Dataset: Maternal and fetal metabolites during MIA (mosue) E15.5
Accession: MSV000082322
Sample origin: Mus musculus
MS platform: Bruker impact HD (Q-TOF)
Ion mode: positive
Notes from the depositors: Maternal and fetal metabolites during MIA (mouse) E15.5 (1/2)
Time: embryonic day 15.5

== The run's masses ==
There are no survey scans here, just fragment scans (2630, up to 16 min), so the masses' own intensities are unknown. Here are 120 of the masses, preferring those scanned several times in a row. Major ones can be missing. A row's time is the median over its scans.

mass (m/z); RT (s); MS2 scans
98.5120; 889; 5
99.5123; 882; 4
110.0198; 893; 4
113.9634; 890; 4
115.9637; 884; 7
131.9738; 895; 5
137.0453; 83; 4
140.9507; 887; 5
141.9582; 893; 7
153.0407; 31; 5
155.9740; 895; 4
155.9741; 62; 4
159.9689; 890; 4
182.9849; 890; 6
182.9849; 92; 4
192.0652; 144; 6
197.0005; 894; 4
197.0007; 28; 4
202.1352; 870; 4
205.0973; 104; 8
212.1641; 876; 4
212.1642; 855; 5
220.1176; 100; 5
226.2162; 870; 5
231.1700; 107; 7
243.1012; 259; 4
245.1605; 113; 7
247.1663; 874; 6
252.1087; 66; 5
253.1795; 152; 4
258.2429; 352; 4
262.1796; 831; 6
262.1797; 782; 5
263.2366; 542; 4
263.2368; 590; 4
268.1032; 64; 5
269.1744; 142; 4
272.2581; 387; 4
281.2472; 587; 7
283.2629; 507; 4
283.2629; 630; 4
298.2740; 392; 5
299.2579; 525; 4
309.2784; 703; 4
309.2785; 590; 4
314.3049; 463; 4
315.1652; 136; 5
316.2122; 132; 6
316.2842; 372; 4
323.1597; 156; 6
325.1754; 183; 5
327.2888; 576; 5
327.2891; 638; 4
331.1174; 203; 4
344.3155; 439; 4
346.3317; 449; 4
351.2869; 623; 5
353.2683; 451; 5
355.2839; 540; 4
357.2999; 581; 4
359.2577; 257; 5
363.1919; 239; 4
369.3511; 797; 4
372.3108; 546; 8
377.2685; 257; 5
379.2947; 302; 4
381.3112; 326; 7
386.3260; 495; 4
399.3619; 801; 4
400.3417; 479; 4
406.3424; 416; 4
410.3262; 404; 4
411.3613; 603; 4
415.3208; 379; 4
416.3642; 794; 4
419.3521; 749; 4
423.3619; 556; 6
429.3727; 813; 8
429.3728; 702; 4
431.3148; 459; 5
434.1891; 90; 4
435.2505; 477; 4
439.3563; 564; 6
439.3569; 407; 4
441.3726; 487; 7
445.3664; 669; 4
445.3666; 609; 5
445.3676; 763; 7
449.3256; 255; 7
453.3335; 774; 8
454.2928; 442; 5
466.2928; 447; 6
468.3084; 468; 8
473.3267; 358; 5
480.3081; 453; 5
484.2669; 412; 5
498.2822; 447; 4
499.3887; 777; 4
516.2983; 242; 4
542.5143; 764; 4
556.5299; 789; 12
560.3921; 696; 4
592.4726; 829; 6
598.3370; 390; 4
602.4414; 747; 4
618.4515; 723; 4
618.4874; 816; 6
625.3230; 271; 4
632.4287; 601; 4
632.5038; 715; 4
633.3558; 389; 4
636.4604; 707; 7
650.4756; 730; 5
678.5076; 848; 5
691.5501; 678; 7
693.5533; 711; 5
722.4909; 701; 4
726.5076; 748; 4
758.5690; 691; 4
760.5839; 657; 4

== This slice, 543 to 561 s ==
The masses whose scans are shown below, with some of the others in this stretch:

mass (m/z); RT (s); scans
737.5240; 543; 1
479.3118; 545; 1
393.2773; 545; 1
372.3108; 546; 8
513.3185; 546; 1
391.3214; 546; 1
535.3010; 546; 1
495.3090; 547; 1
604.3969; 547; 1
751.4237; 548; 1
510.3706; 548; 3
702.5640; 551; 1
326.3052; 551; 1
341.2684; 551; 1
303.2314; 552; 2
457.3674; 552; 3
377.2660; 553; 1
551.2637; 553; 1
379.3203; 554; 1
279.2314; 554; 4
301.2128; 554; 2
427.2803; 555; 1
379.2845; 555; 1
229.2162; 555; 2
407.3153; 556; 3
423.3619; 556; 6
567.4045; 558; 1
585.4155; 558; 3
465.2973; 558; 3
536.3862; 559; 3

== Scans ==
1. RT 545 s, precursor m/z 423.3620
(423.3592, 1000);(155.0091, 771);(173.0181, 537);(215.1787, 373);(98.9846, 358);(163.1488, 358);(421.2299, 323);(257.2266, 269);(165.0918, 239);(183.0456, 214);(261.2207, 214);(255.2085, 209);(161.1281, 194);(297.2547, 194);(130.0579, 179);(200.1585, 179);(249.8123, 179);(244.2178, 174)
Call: Ion formula C30H47O+; adduct and structure open. This scan alone may not settle the call. Much of the strong signal is not assigned to this ion.

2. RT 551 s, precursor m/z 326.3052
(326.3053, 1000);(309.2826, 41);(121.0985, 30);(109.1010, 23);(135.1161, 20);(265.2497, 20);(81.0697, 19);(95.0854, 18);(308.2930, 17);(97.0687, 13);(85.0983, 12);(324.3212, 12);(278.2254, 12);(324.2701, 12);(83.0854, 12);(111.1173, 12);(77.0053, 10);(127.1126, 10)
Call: Ion formula C20H40NO2+; adduct and structure open.

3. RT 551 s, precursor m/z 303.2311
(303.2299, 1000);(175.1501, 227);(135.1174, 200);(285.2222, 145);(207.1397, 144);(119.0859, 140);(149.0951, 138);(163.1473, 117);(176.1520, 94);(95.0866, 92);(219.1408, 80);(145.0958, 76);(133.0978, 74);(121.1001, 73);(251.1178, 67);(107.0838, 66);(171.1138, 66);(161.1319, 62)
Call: Ion formula C20H31O2+; adduct and structure open.

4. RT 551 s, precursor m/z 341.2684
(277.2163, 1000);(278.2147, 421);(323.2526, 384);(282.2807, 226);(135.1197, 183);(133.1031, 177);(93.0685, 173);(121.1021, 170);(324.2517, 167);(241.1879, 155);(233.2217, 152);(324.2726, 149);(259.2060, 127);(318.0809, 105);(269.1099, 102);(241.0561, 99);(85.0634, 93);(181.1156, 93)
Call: Ion formula C20H37O4+; adduct and structure open. Much of the strong signal is not assigned to this ion.

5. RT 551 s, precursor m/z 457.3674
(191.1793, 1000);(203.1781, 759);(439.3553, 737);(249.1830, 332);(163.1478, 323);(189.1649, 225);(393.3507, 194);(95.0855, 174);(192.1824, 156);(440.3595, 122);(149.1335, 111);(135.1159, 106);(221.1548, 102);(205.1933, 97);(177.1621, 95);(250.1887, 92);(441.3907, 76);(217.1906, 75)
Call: Tentatively Oleanolic acid, CC1(C)CCC2(C(=O)O)CCC3(C)C(=CCC4C5(C)CCC(O)C(C)(C)C5CCC43C)C2C1 or a related isomer (C30H48O3, [M+H]+). Likely class: Prenol lipids.
Peak assignments: 439.3553 = C30H47O2+ (loss of H2O); 393.3507 = C29H45+ (loss of CH2O2 + H2O); 203.1781 = C15H23+; 191.1793 = C14H23+; 163.1478 = C12H19+; 135.1159 = C10H15+; 95.0855 = C7H11+
Structure candidates for C30H48O3 [M+H]+, most likely first: Oleanolic acid, CC1(C)CCC2(C(=O)O)CCC3(C)C(=CCC4C5(C)CCC(O)C(C)(C)C5CCC43C)C2C1: 0.20; Ursolic acid, CC1CCC2(C(=O)O)CCC3(C)C(=CCC4C5(C)CCC(O)C(C)(C)C5CCC43C)C2C1C: 0.12; Katonic acid, CC1(C(=O)O)CCC2(C)CCC3(C)C(=CCC4C5(C)CCC(O)C(C)(C)C5CCC43C)C2C1: 0.07; Ursolic acid (Malol), CC1CC(C(=O)O)C2CCC3(C)C(=CCC4C5(C)CCC(O)C(C)(C)C5CCC43C)C2C1C: 0.05; Oleanolic Acid (Caryophyllin), CC1(C)CC(C(=O)O)C2CCC3(C)C(=CCC4C5(C)CCC(O)C(C)(C)C5CCC43C)C2C1: 0.05; not listed: 0.51

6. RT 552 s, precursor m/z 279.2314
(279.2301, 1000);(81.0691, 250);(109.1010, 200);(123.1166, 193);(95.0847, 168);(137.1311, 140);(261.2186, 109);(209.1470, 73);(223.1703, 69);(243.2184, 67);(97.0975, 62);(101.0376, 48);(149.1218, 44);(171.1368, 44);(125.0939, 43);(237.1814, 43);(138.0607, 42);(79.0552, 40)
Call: Small ions: 123.1166 C9H15+, 109.1010 C8H13+, 81.0691 C6H9+. No formula scored well. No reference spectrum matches.

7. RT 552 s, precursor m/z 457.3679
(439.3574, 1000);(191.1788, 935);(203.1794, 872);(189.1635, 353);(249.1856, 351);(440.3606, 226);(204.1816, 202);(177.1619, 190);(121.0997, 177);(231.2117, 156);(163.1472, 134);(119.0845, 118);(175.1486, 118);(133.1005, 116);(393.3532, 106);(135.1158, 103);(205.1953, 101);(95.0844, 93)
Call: Tentatively Oleanolic acid, CC1(C)CCC2(C(=O)O)CCC3(C)C(=CCC4C5(C)CCC(O)C(C)(C)C5CCC43C)C2C1 or a related isomer (C30H48O3, [M+H]+). Likely class: Prenol lipids.
Peak assignments: 439.3574 = C30H47O2+ (loss of H2O); 205.1953 = C15H25+; 203.1794 = C15H23+; 191.1788 = C14H23+; 189.1635 = C14H21+; 175.1486 = C13H19+; 163.1472 = C12H19+; 135.1158 = C10H15+; 133.1005 = C10H13+; 119.0845 = C9H11+; 95.0844 = C7H11+
Structure candidates for C30H48O3 [M+H]+, most likely first: Oleanolic acid, CC1(C)CCC2(C(=O)O)CCC3(C)C(=CCC4C5(C)CCC(O)C(C)(C)C5CCC43C)C2C1: 0.20; Ursolic acid, CC1CCC2(C(=O)O)CCC3(C)C(=CCC4C5(C)CCC(O)C(C)(C)C5CCC43C)C2C1C: 0.12; Katonic acid, CC1(C(=O)O)CCC2(C)CCC3(C)C(=CCC4C5(C)CCC(O)C(C)(C)C5CCC43C)C2C1: 0.07; Ursolic acid (Malol), CC1CC(C(=O)O)C2CCC3(C)C(=CCC4C5(C)CCC(O)C(C)(C)C5CCC43C)C2C1C: 0.05; Oleanolic Acid (Caryophyllin), CC1(C)CC(C(=O)O)C2CCC3(C)C(=CCC4C5(C)CCC(O)C(C)(C)C5CCC43C)C2C1: 0.05; not listed: 0.51

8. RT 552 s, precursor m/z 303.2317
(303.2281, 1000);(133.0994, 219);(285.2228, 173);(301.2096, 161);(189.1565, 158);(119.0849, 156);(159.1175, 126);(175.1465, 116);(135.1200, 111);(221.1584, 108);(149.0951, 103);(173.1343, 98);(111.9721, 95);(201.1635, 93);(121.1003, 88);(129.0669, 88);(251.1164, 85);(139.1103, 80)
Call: Small ions: 119.0849 C9H11+. No formula scored well. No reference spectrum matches.

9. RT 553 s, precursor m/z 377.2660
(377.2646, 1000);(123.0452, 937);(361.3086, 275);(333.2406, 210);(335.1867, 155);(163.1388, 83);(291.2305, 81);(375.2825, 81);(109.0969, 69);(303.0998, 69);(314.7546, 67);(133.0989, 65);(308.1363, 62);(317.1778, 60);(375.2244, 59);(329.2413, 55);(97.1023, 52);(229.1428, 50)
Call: Best ion formula, uncertain: C21H38NaO4+.

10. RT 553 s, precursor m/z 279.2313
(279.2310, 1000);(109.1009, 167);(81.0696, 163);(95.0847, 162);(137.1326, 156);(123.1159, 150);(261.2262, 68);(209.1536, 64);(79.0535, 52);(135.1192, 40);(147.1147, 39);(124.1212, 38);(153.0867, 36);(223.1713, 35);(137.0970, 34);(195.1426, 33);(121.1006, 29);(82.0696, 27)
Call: Probably FA 18:3, C18H30O2, as [M+H]+.
Peak assignments: 279.2310 = C18H31O2+ (precursor); 209.1536 = C13H21O2+ (loss of C5H10); 137.1326 = C10H17+ (loss of C8H14O2); 123.1159 = C9H15+ (loss of C9H16O2); 121.1006 = C9H13+ (loss of C9H18O2); 109.1009 = C8H13+ (loss of C10H18O2); 95.0847 = C7H11+ (loss of C11H20O2); 81.0696 = C6H9+ (loss of C12H22O2); 79.0535 = C6H7+

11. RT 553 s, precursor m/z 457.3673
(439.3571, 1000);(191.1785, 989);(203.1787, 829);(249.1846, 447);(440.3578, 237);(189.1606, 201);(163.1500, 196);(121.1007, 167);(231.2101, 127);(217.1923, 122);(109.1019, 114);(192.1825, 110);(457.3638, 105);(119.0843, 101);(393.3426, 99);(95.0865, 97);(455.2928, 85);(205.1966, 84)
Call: Best ion formula, uncertain: C30H49O3+. This ion alone may not settle the call.
Peak assignments: 457.3638 = C30H49O3+ (precursor); 439.3571 = C30H47O2+ (loss of H2O); 249.1846 = C16H25O2+; 231.2101 = C17H27+; 203.1787 = C15H23+; 191.1785 = C14H23+; 121.1007 = C9H13+; 109.1019 = C8H13+

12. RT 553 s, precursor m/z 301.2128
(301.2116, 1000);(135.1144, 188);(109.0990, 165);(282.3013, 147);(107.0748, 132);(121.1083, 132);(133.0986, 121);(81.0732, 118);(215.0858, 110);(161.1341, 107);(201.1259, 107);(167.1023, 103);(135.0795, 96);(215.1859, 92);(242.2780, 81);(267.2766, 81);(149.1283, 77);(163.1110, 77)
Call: Comes out with scan 10, and the two masses fit one molecule, C18H30O2, as [M+H]+ there and [M+Na]+ here. So this ion is probably C18H30NaO2+.

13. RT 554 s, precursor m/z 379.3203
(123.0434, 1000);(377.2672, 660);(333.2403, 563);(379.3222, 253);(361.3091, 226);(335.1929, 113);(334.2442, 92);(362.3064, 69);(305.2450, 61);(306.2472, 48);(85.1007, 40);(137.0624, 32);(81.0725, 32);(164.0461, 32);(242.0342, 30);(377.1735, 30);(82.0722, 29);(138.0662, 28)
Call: Neutral losses: H2O to 361.3091. Small ions: 123.0434 C7H7O2+. No formula scored well. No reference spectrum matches.

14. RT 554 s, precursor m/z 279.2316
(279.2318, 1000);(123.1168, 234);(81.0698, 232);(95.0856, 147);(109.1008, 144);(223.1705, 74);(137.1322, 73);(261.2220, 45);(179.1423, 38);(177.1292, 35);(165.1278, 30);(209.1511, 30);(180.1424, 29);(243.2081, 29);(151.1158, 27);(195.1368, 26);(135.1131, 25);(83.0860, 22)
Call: Ion formula C18H31O2+; adduct and structure open. Likely class: Fatty Acyls.
Peak assignments: 279.2318 = C18H31O2+ (precursor); 195.1368 = C12H19O2+ (loss of C6H12); 179.1423 = C12H19O+ (loss of C6H12O); 165.1278 = C11H17O+ (loss of C7H14O); 137.1322 = C10H17+ (loss of C8H14O2); 123.1168 = C9H15+ (loss of C9H16O2); 109.1008 = C8H13+ (loss of C10H18O2); 95.0856 = C7H11+ (loss of C11H20O2); 83.0860 = C6H11+ (loss of C12H20O2); 81.0698 = C6H9+ (loss of C12H22O2)

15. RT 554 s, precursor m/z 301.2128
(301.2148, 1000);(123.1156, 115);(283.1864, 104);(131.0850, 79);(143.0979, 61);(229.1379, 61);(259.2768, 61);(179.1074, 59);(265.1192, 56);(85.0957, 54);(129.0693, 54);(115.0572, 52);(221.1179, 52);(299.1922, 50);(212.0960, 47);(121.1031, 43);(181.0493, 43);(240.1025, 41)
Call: Appears at about the same time as scan 10, and together they fit one molecule, C18H30O2, as [M+H]+ there and [M+Na]+ here. So this ion is probably C18H30NaO2+.

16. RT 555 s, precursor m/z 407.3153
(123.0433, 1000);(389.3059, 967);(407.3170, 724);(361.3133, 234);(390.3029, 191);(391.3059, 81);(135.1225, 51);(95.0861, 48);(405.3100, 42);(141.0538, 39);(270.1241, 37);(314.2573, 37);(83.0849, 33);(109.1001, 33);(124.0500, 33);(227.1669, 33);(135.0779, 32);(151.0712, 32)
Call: Best ion formula, uncertain: C25H43O4+. This scan alone may not settle the call.

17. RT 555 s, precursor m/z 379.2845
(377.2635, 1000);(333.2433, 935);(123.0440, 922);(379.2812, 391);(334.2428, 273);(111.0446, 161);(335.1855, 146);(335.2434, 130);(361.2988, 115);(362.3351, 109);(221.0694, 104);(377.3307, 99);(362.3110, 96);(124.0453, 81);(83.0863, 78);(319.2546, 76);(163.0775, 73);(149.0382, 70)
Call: Best ion formula, uncertain: C23H39O4+.

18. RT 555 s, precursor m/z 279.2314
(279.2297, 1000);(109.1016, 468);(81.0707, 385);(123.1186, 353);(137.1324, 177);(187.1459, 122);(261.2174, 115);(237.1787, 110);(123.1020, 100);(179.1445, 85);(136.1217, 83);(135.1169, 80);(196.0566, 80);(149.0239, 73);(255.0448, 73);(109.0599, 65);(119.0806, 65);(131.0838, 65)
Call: Small ions: 137.1324 C10H17+, 135.1169 C10H15+, 109.1016 C8H13+. No formula scored well. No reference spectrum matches.

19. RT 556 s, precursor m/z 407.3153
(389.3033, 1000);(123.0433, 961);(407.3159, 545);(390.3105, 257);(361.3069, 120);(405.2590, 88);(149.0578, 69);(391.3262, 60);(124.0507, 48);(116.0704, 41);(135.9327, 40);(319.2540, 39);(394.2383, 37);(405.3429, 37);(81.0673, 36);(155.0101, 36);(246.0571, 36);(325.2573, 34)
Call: Ion C25H43O4+, likely [M+H]+ of C25H42O4; structure open. This scan alone may not settle the call.
Peak assignments: 407.3159 = C25H43O4+ (precursor); 389.3033 = C25H41O3+ (loss of H2O); 123.0433 = C7H7O2+

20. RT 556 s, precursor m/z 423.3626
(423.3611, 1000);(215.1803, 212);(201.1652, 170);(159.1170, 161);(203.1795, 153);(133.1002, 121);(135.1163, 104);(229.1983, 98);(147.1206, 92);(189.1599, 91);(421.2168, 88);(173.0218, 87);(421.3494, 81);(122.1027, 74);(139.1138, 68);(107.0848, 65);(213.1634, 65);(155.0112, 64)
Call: Ion formula C30H47O+; adduct and structure open. This scan alone may not settle the call.

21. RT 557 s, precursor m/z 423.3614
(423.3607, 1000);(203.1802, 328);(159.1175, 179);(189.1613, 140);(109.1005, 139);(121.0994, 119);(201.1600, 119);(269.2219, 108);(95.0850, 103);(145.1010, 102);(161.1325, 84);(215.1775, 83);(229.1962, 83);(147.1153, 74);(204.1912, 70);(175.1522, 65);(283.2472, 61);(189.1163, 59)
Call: Ion formula C30H47O+; adduct and structure open.

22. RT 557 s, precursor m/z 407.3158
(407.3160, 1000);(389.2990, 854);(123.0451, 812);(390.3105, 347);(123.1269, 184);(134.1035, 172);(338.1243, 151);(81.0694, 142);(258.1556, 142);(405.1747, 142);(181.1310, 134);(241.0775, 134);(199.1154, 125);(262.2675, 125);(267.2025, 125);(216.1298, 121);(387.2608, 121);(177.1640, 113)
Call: Ion C25H43O4+, likely [M+H]+ of C25H42O4; structure open. Much of the strong signal is not assigned to this ion.

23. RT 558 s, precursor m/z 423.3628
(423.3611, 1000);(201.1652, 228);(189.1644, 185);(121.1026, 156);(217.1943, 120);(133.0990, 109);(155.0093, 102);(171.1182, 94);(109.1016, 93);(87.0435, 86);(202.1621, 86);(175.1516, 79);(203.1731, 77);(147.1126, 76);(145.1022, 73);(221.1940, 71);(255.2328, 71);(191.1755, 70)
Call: Ion formula C30H47O+; adduct and structure open. This scan alone may not settle the call.

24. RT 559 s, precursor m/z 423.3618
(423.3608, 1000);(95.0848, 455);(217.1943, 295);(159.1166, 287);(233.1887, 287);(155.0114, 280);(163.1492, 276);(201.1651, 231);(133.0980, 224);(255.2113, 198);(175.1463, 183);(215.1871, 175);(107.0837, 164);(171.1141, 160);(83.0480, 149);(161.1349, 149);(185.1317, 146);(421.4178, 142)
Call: Ion formula C30H47O+; adduct and structure open.

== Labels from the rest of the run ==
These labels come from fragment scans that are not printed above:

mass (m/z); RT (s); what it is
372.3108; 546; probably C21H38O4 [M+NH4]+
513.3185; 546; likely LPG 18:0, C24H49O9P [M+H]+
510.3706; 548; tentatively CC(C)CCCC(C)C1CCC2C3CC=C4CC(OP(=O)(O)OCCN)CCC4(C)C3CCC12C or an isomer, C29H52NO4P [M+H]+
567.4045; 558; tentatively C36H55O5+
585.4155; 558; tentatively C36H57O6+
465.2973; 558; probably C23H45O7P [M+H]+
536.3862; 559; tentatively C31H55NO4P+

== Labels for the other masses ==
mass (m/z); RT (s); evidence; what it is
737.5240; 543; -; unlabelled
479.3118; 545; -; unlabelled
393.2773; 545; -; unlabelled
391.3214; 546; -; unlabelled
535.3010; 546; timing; probably [M+Na]+ of the molecule that gives 513.3185 (likely LPG 18:0)
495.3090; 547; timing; probably [M+H-H2O]+ of the molecule that gives 513.3185 (likely LPG 18:0)
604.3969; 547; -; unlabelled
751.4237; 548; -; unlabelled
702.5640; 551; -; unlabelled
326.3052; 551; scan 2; probably C20H40NO2+
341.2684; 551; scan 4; probably C20H37O4+ (the spectrum may be mixed)
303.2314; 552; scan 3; probably C20H31O2+
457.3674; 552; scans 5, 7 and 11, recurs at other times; tentatively Oleanolic acid or an isomer, C30H48O3 [M+H]+ (perhaps background, or a peak's tail)
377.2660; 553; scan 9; tentatively C21H38NaO4+
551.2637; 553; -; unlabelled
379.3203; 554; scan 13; unlabelled
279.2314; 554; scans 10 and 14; likely FA 18:3, C18H30O2 [M+H]+
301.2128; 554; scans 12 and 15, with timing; probably [M+Na]+ of the molecule that gives 279.2314 (likely FA 18:3)
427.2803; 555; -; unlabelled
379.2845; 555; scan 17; tentatively C23H39O4+
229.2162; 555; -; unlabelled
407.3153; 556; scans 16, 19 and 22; probably C25H42O4 [M+H]+
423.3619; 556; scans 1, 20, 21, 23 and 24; probably C30H47O+ (the spectrum may be mixed)

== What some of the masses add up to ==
- At 546 s, 3 masses probably come from one molecule, likely LPG 18:0 (C24H49O9P): 513.3185 [M+H]+, 535.3010 [M+Na]+ and 495.3090 [M+H-H2O]+.
- At 554 s, 2 masses probably come from one molecule, likely FA 18:3 (C18H30O2): 279.2314 [M+H]+ and 301.2128 [M+Na]+.